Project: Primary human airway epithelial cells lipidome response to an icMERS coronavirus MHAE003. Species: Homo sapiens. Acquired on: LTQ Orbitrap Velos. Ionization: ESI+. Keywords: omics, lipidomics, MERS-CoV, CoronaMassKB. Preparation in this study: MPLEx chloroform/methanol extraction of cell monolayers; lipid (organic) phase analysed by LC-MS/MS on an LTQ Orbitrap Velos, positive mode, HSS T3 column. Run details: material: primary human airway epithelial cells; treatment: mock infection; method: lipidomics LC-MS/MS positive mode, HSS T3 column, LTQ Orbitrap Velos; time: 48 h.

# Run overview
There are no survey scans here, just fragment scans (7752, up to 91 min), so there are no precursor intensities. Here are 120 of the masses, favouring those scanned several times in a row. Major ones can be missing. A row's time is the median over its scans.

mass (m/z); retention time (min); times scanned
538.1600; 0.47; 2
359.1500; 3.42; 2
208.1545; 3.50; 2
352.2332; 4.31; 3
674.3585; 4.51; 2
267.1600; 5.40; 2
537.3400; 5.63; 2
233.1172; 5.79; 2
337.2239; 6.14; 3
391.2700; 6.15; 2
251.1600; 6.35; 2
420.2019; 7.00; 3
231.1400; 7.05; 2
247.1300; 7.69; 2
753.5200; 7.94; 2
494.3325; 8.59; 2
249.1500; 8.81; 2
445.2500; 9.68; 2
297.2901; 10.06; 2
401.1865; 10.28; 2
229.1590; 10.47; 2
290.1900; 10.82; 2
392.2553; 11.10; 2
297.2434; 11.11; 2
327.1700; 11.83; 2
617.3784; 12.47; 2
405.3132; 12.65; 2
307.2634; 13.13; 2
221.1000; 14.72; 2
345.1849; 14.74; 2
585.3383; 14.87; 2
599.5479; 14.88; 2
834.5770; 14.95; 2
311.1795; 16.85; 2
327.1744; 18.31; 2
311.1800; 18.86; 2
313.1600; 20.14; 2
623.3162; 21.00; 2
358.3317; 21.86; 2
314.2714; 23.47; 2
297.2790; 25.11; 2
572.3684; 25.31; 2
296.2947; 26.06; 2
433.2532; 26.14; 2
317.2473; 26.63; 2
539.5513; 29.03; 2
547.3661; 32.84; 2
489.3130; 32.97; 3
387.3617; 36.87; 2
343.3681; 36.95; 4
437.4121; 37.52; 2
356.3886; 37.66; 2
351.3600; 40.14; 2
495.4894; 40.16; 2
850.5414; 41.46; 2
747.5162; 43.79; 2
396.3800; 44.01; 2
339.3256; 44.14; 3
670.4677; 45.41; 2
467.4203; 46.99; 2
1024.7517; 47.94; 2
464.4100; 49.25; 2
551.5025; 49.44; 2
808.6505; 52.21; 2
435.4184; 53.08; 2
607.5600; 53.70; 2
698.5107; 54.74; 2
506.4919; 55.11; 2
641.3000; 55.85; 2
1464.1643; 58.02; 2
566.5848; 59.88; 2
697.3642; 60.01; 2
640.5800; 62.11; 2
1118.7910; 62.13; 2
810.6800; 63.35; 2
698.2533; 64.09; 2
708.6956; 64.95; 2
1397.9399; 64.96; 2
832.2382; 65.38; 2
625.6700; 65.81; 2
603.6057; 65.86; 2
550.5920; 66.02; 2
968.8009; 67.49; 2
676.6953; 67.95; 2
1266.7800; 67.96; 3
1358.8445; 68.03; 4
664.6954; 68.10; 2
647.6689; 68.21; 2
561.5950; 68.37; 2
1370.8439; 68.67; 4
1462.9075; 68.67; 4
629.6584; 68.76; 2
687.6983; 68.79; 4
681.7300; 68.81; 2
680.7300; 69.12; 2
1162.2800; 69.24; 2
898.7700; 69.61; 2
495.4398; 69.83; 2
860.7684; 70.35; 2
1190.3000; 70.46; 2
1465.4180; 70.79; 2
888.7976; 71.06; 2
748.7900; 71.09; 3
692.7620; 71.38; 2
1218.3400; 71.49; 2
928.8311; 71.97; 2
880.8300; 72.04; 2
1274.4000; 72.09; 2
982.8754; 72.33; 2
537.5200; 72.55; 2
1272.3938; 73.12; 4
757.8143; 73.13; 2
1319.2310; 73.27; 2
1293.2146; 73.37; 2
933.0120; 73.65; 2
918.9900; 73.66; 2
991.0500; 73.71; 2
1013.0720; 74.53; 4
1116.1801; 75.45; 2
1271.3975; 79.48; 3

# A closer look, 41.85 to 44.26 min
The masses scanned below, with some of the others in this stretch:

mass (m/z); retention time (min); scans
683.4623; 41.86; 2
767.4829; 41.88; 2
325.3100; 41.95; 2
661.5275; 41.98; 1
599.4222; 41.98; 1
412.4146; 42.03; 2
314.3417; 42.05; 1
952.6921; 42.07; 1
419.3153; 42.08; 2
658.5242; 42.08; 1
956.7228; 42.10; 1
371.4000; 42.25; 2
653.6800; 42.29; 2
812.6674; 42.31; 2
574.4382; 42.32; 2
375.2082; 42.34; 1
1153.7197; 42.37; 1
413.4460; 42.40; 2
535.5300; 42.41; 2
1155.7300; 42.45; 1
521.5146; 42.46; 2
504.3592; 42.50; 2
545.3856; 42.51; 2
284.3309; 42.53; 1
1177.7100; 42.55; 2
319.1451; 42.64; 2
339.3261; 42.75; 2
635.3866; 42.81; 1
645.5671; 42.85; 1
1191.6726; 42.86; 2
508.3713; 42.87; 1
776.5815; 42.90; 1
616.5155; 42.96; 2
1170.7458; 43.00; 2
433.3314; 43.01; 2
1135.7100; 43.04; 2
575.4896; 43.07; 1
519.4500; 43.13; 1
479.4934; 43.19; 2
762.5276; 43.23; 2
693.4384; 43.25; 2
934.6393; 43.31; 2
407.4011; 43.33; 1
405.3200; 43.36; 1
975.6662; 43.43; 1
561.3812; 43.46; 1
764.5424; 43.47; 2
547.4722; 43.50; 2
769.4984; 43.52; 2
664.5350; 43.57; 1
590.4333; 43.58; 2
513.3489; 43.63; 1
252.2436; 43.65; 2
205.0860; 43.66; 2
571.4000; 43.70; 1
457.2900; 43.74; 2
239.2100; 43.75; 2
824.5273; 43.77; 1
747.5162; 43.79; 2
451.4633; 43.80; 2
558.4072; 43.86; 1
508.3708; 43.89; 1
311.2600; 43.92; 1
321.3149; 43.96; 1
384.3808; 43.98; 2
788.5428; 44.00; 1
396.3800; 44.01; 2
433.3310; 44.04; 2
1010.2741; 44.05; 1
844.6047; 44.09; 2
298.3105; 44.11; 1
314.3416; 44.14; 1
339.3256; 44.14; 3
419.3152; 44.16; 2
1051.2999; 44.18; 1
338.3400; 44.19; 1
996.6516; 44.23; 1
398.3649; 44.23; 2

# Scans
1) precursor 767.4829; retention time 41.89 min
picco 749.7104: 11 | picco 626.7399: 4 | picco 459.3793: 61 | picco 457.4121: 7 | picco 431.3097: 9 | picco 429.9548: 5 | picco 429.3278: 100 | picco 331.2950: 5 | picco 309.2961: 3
Ion C40H73NaO10P+, likely [M+Na]+ of C40H73O10P; structure open. Class: Glycerophospholipids. This scan alone may not settle the call.
Fragment ions: m/z 331.2950 C21H40NaO+; m/z 459.3793 C28H52NaO3+

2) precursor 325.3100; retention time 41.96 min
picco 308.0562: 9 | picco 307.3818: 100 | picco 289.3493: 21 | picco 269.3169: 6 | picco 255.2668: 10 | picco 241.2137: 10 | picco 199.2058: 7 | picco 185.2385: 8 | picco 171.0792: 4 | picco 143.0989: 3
Composition C21H41O2+; not identified further. This scan alone may not settle the call. Some main peaks are unassigned, so the spectrum may be mixed.

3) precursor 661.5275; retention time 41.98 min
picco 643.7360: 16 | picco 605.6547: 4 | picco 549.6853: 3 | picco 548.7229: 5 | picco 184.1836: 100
Best ion formula, uncertain: C36H74N2O6P+. This scan alone may not settle the call.

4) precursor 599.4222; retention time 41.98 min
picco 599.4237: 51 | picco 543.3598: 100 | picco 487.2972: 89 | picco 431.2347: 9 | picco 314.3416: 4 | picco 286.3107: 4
Ion C37H60O4P+, likely [M+H]+ of C37H59O4P; structure open.
Fragment ions: m/z 431.2347 C25H36O4P+; m/z 487.2972 C29H44O4P+; m/z 543.3598 C33H52O4P+ loss of C4H8; m/z 599.4237 C37H60O4P+ precursor

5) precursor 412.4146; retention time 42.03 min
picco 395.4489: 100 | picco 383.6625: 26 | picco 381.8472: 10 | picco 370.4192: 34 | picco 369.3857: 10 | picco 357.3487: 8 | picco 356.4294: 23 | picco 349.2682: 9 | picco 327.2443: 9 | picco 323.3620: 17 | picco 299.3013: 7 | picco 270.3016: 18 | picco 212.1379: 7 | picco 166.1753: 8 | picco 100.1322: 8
Best ion formula, uncertain: C26H54NO2+. Some main peaks are unassigned, so the spectrum may be mixed.

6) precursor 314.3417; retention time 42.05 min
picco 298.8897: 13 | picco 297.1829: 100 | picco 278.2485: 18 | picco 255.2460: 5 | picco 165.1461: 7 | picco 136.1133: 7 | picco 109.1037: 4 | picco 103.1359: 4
Best ion formula, uncertain: C20H44NO+. This scan alone may not settle the call. Some main peaks are unassigned, so the spectrum may be mixed.

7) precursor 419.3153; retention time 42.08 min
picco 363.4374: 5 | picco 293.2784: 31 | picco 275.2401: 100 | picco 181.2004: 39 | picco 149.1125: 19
Best ion formula, uncertain: C26H43O4+. This scan alone may not settle the call. Some main peaks are unassigned, so the spectrum may be mixed.

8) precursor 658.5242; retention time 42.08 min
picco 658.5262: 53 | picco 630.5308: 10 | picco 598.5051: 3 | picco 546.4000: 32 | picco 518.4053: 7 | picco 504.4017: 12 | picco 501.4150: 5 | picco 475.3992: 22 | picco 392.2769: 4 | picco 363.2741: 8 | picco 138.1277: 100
Likely inorganic or metal-containing ion. This scan alone may not settle the call.

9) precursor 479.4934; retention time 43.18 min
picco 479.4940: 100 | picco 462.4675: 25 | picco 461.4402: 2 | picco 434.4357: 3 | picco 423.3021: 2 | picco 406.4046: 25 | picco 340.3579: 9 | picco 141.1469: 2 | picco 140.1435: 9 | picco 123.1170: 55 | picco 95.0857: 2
Ion C31H63N2O+, likely [M+H]+ of C31H62N2O; structure open.
Structure candidates for C31H62N2O [M+H]+, most likely first: CCCCCCCCCCCCCCCCCCCCCC(=O)NC1CC(C)(C)NC(C)(C)C1 (in silico) (0.22); none of these (0.78)
Fragment ions: m/z 123.1170 C9H15+; m/z 140.1435 C9H18N+; m/z 340.3579 C22H46NO+; m/z 406.4046 C27H52NO+ loss of C4H11N; m/z 434.4357 C29H56NO+ loss of C2H7N; m/z 462.4675 C31H60NO+ loss of NH3; m/z 479.4940 C31H63N2O+ precursor

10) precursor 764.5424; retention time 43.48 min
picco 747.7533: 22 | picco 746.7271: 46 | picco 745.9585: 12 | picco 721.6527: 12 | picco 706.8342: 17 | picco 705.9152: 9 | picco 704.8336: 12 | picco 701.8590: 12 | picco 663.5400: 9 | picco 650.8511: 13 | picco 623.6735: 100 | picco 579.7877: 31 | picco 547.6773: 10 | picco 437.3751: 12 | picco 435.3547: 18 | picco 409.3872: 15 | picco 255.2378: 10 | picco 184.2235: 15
Best ion formula, uncertain: C40H79NO10P+. Some main peaks are unassigned, so the spectrum may be mixed.

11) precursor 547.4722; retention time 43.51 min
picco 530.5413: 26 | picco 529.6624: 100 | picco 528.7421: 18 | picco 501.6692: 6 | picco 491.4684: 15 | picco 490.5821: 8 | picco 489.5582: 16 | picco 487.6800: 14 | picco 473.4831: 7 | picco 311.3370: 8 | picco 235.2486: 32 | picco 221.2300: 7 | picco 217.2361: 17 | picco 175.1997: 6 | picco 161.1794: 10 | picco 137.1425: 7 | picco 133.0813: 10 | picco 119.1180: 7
Composition C35H63O4+; not identified further. This scan alone may not settle the call. Some main peaks are unassigned, so the spectrum may be mixed.

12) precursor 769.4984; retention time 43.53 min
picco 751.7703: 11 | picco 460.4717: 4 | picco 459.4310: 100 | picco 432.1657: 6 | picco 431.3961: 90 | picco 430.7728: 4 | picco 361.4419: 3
Best ion formula, uncertain: C40H75NaO10P+. Another ion of the same compound would help confirm this.

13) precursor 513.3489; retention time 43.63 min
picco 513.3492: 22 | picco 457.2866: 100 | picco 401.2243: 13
Best ion formula, uncertain: C32H50O3P+.
Structure candidates for C32H49O3P [M+H]+, most likely first: CC(C)COp1oc2c(C(C)(C)C)cc(C(C)(C)C)cc2c2cc(C(C)(C)C)cc(C(C)(C)C)c2o1 (0.12); CCCCOp1oc2c(C(C)(C)C)cc(C(C)(C)C)cc2c2cc(C(C)(C)C)cc(C(C)(C)C)c2o1 (in silico) (0.08); CC(C)COp1oc2c(CC(C)C)cc(CC(C)C)cc2c2cc(CC(C)C)cc(CC(C)C)c2o1 (0.04); none of these (0.76)
Fragment ions: m/z 401.2243 C24H34O3P+; m/z 457.2866 C28H42O3P+ loss of C4H8; m/z 513.3492 C32H50O3P+ precursor

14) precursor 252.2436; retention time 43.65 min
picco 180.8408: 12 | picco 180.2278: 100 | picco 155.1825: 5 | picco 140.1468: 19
Composition C15H30N3+; not identified further. This scan alone may not settle the call. Some main peaks are unassigned, so the spectrum may be mixed.

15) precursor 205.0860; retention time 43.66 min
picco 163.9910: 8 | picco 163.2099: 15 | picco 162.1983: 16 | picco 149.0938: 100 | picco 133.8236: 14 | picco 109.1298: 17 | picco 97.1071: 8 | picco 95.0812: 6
Best ion formula, uncertain: C12H13O3+. This scan alone may not settle the call. Some main peaks are unassigned, so the spectrum may be mixed.

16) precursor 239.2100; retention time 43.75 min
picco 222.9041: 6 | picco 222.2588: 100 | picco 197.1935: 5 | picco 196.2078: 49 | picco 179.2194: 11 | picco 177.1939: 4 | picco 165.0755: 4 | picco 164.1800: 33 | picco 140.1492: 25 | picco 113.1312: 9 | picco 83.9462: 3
Composition C14H27N2O+; not identified further. This scan alone may not settle the call. Some main peaks are unassigned, so the spectrum may be mixed.

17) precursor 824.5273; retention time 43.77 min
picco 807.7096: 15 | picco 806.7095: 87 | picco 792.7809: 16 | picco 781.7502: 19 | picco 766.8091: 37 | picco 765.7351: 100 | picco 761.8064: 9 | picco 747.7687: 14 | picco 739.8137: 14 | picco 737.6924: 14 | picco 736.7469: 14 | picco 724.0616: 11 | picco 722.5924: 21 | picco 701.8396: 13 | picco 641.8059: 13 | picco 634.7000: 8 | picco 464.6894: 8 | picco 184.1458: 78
Best ion formula, uncertain: C41H79NO13P+. Another ion of the same compound would help confirm this. Some main peaks are unassigned, so the spectrum may be mixed.

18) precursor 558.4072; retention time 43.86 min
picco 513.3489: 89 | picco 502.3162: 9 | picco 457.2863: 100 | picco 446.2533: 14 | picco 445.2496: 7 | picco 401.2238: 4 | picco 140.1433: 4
Formula candidates: C41H52N+ 0.11. Precursor loses C2H7N to 513.3489.

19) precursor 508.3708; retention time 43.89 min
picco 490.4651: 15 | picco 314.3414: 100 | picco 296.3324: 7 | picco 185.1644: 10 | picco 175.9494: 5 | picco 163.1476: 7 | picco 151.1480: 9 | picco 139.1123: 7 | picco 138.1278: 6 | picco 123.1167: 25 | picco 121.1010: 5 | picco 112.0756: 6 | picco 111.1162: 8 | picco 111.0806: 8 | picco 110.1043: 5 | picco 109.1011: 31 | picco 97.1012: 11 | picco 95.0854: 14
Low-mass fragments fit 163.1476 C12H19+, 151.1480 C11H19+, 139.1123 C9H15O+, 138.1278 C9H16N+, 123.1167 C9H15+, 121.1010 C9H13+, 111.1162 C8H15+, 109.1011 C8H13+, 97.1012 C7H13+, 95.0854 C7H11+.

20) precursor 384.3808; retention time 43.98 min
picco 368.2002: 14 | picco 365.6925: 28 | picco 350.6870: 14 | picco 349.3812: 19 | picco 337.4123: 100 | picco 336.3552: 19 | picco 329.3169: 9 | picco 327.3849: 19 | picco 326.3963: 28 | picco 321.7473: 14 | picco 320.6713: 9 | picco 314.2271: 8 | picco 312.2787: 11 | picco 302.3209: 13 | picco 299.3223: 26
Best ion formula, uncertain: C24H50NO2+. This scan alone may not settle the call. Some main peaks are unassigned, so the spectrum may be mixed.

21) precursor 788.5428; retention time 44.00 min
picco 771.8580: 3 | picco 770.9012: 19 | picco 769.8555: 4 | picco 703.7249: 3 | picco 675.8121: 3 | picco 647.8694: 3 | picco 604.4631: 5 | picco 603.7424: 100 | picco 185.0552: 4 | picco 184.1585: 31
Best ion formula, uncertain: C42H79NO10P+. This scan alone may not settle the call. Some main peaks are unassigned, so the spectrum may be mixed.

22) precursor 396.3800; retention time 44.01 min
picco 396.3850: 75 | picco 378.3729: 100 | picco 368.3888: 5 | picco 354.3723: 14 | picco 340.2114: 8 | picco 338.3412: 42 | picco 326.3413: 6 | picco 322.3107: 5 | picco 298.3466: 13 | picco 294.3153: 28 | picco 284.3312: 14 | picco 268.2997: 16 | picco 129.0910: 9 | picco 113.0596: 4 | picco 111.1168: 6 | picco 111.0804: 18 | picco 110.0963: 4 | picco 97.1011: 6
Best ion formula, uncertain: C25H50NO2+. This scan alone may not settle the call.
Fragment ions: m/z 97.1011 C7H13+; m/z 110.0963 C7H12N+; m/z 111.0804 C7H11O+; m/z 111.1168 C8H15+; m/z 113.0596 C6H9O2+; m/z 129.0910 C7H13O2+; m/z 268.2997 C18H38N+; m/z 284.3312 C19H42N+; m/z 294.3153 C20H40N+; m/z 298.3466 C20H44N+ loss of C5H6O2; m/z 322.3107 C21H40NO+ loss of C4H10O; m/z 326.3413 C21H44NO+ loss of C4H6O; m/z 338.3412 C22H44NO+ loss of C3H6O; m/z 354.3723 C23H48NO+ loss of C2H2O; m/z 368.3888 C24H50NO+ loss of CO; m/z 378.3729 C25H48NO+ loss of H2O; m/z 396.3850 C25H50NO2+ precursor

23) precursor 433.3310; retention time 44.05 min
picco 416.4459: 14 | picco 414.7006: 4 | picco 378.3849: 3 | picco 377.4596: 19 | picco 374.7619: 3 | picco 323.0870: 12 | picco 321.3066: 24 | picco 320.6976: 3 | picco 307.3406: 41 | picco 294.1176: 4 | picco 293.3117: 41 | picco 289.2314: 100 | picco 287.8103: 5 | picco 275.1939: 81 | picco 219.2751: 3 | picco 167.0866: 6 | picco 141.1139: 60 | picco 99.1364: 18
Best ion formula, uncertain: C27H45O4+. This scan alone may not settle the call. Some main peaks are unassigned, so the spectrum may be mixed.

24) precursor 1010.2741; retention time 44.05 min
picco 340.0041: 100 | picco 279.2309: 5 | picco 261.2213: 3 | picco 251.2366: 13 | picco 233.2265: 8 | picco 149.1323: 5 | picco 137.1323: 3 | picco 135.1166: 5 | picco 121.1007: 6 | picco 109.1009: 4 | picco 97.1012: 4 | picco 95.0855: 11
Low-mass fragments fit 121.1007 C9H13+, 95.0855 C7H11+.

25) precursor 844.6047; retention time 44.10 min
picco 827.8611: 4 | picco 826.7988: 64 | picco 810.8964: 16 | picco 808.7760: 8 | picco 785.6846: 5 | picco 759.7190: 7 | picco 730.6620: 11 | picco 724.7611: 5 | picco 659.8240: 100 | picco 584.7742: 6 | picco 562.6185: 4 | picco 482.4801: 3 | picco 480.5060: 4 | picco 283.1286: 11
Best ion formula, uncertain: C46H87NO10P+. Some main peaks are unassigned, so the spectrum may be mixed.

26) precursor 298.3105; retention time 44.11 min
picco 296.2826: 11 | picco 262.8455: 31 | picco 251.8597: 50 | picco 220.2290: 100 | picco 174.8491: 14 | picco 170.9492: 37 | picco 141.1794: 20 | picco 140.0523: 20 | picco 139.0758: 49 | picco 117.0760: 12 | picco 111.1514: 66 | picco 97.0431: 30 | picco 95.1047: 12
Composition C19H40NO+; not identified further. Some main peaks are unassigned, so the spectrum may be mixed.

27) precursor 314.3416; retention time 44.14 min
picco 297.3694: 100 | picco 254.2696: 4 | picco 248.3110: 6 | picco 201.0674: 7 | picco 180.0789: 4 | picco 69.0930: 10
Best ion formula, uncertain: C20H44NO+. Some main peaks are unassigned, so the spectrum may be mixed.

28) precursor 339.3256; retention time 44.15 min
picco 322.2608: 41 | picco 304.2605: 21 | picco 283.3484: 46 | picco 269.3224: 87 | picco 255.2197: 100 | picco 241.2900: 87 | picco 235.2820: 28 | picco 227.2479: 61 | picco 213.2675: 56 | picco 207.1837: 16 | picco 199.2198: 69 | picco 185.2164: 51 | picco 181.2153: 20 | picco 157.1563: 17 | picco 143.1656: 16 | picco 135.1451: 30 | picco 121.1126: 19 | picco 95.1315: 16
Best ion formula, uncertain: C22H43O2+. Some main peaks are unassigned, so the spectrum may be mixed.

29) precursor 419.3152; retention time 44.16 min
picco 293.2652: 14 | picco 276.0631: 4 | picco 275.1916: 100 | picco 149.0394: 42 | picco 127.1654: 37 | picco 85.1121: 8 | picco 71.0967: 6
Composition C26H43O4+; not identified further. This scan alone may not settle the call. Some main peaks are unassigned, so the spectrum may be mixed.

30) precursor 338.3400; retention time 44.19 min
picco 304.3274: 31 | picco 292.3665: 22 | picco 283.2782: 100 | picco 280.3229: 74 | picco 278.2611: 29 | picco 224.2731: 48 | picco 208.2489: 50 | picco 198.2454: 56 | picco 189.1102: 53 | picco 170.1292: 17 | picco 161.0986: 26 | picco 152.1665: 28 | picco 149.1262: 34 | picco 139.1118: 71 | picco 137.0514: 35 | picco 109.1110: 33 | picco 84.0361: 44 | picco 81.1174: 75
Best ion formula, uncertain: C22H44NO+. This scan alone may not settle the call.

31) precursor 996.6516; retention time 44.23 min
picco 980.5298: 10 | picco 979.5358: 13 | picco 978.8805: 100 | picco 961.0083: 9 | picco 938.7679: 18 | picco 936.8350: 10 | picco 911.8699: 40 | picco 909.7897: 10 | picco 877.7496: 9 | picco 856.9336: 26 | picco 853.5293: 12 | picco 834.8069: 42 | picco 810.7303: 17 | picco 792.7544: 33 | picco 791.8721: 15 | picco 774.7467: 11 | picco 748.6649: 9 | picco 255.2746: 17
Best ion formula, uncertain: C50H94NO18+. Another ion of the same compound would help confirm this. Some main peaks are unassigned, so the spectrum may be mixed.

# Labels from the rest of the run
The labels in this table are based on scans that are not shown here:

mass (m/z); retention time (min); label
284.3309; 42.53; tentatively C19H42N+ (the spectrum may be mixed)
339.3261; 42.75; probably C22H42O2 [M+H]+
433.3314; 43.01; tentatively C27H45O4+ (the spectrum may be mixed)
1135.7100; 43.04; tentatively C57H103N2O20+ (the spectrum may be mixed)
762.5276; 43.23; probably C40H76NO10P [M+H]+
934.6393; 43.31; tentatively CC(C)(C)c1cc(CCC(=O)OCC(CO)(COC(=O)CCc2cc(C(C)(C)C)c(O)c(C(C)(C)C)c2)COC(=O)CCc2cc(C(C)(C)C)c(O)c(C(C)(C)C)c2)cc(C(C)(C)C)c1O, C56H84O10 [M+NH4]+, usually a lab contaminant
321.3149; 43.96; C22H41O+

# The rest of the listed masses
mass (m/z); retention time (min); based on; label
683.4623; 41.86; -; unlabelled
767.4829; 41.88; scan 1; probably C40H73O10P [M+Na]+
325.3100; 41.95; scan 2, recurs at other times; probably C21H41O2+ (the spectrum may be mixed) (perhaps background, or a peak's tail)
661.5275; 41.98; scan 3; tentatively C36H74N2O6P+
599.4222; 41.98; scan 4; probably C37H59O4P [M+H]+
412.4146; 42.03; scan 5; tentatively C26H54NO2+ (the spectrum may be mixed)
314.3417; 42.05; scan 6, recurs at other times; tentatively C20H44NO+ (the spectrum may be mixed) (perhaps background, or a peak's tail)
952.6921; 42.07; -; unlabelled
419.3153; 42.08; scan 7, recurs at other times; tentatively C26H43O4+ (the spectrum may be mixed) (perhaps background, or a peak's tail)
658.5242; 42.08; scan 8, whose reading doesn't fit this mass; unlabelled
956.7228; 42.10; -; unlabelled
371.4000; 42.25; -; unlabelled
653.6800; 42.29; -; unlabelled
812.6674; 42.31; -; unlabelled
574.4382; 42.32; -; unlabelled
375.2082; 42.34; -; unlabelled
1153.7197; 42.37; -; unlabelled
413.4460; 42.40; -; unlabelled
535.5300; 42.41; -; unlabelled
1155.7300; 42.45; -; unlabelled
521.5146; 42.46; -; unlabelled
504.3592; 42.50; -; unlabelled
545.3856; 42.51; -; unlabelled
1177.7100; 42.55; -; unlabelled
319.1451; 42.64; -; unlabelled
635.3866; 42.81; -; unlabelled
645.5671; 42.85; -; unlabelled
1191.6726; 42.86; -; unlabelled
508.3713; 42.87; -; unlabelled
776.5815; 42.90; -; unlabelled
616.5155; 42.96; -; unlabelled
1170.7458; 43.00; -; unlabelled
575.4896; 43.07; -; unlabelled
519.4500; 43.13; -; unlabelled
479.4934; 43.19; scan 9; probably C31H62N2O [M+H]+
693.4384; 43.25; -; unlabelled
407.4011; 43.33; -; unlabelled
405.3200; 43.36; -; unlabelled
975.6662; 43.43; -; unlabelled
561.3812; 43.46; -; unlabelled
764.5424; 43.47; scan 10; tentatively C40H79NO10P+ (the spectrum may be mixed)
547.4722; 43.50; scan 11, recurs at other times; probably C35H63O4+ (the spectrum may be mixed) (perhaps background, or a peak's tail)
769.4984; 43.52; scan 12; tentatively C40H75NaO10P+
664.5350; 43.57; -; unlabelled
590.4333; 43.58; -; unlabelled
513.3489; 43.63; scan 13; tentatively C32H50O3P+
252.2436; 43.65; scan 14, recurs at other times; probably C15H30N3+ (the spectrum may be mixed) (perhaps background, or a peak's tail)
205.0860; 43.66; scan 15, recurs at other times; tentatively C12H13O3+ (the spectrum may be mixed) (perhaps background, or a peak's tail)
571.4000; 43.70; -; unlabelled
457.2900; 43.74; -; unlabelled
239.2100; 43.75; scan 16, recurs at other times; probably C14H27N2O+ (the spectrum may be mixed) (perhaps background, or a peak's tail)
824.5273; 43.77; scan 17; tentatively C41H79NO13P+ (the spectrum may be mixed)
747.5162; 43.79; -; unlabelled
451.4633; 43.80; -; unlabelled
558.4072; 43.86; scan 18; unlabelled
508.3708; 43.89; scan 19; unlabelled
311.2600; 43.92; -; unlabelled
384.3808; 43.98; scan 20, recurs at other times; tentatively C24H50NO2+ (the spectrum may be mixed) (perhaps background, or a peak's tail)
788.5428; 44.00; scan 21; tentatively C42H79NO10P+ (the spectrum may be mixed)
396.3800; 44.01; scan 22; tentatively C25H50NO2+
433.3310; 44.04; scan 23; tentatively C27H45O4+ (the spectrum may be mixed)
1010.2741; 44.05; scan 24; unlabelled
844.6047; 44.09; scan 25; tentatively C46H87NO10P+ (the spectrum may be mixed)
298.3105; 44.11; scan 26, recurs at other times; probably C19H40NO+ (the spectrum may be mixed) (perhaps background, or a peak's tail)
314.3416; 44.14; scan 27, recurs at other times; tentatively C20H44NO+ (the spectrum may be mixed) (perhaps background, or a peak's tail)
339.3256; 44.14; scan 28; tentatively C22H43O2+ (the spectrum may be mixed)
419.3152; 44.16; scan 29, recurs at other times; probably C26H43O4+ (the spectrum may be mixed) (perhaps background, or a peak's tail)
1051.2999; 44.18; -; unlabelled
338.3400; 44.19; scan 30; tentatively C22H44NO+
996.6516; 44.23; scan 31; tentatively C50H94NO18+ (the spectrum may be mixed)
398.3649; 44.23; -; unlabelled